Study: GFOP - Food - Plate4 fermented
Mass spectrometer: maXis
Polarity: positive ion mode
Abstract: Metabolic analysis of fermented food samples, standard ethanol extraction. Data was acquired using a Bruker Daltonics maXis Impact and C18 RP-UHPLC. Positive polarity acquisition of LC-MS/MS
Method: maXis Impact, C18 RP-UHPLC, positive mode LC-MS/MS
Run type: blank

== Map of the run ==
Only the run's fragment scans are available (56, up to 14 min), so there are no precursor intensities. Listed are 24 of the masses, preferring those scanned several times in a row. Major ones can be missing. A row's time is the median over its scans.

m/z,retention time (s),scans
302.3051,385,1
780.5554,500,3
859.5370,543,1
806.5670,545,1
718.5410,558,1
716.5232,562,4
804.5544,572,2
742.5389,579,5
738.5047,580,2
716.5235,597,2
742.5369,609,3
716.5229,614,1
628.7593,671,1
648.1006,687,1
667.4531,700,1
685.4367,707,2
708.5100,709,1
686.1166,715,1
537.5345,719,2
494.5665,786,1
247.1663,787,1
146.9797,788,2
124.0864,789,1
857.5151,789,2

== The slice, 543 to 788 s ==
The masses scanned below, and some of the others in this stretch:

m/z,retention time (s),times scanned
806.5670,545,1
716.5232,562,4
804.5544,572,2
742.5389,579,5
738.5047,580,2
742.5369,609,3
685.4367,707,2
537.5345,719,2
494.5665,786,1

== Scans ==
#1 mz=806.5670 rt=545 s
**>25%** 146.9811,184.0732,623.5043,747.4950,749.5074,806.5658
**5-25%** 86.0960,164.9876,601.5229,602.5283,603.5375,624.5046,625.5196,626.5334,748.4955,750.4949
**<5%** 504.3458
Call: Ion formula probably C44H82NNaO8P+. Confidence 0.74.
Fragment ions: 806.5658 C44H82NNaO8P+ (precursor) | 749.5074 C41H75NaO8P+ loss of C3H7N | 747.4950 C41H73NaO8P+ loss of C3H9N | 146.9811 C2H5NaO4P+ | 86.0960 C5H12N+

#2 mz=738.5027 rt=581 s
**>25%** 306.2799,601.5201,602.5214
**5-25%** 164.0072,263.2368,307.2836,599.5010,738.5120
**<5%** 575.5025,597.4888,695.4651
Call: Likely formula C39H74NO8P ([M+Na]+, ion C39H74NNaO8P+). Confidence 0.83.
Fragment ions: 738.5120 C39H74NNaO8P+ (precursor) | 695.4651 C37H69NaO8P+ loss of C2H5N | 599.5010 C37H68NaO4+ | 306.2799 C20H36NO+ | 263.2368 C18H31O+

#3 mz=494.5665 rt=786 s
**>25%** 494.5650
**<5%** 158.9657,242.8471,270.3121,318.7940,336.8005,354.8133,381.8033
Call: Ion formula probably C34H72N+.

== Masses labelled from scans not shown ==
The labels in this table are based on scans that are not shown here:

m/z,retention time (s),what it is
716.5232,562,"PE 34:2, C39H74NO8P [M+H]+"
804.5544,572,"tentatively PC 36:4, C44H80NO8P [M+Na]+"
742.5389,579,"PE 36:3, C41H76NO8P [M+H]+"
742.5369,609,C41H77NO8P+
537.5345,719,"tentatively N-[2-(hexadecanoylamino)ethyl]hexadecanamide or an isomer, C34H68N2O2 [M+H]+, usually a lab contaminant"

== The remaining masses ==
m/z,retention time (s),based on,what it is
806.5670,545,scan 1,tentatively C44H82NNaO8P+
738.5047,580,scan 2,probably C39H74NO8P [M+Na]+
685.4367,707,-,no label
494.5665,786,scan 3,tentatively C34H72N+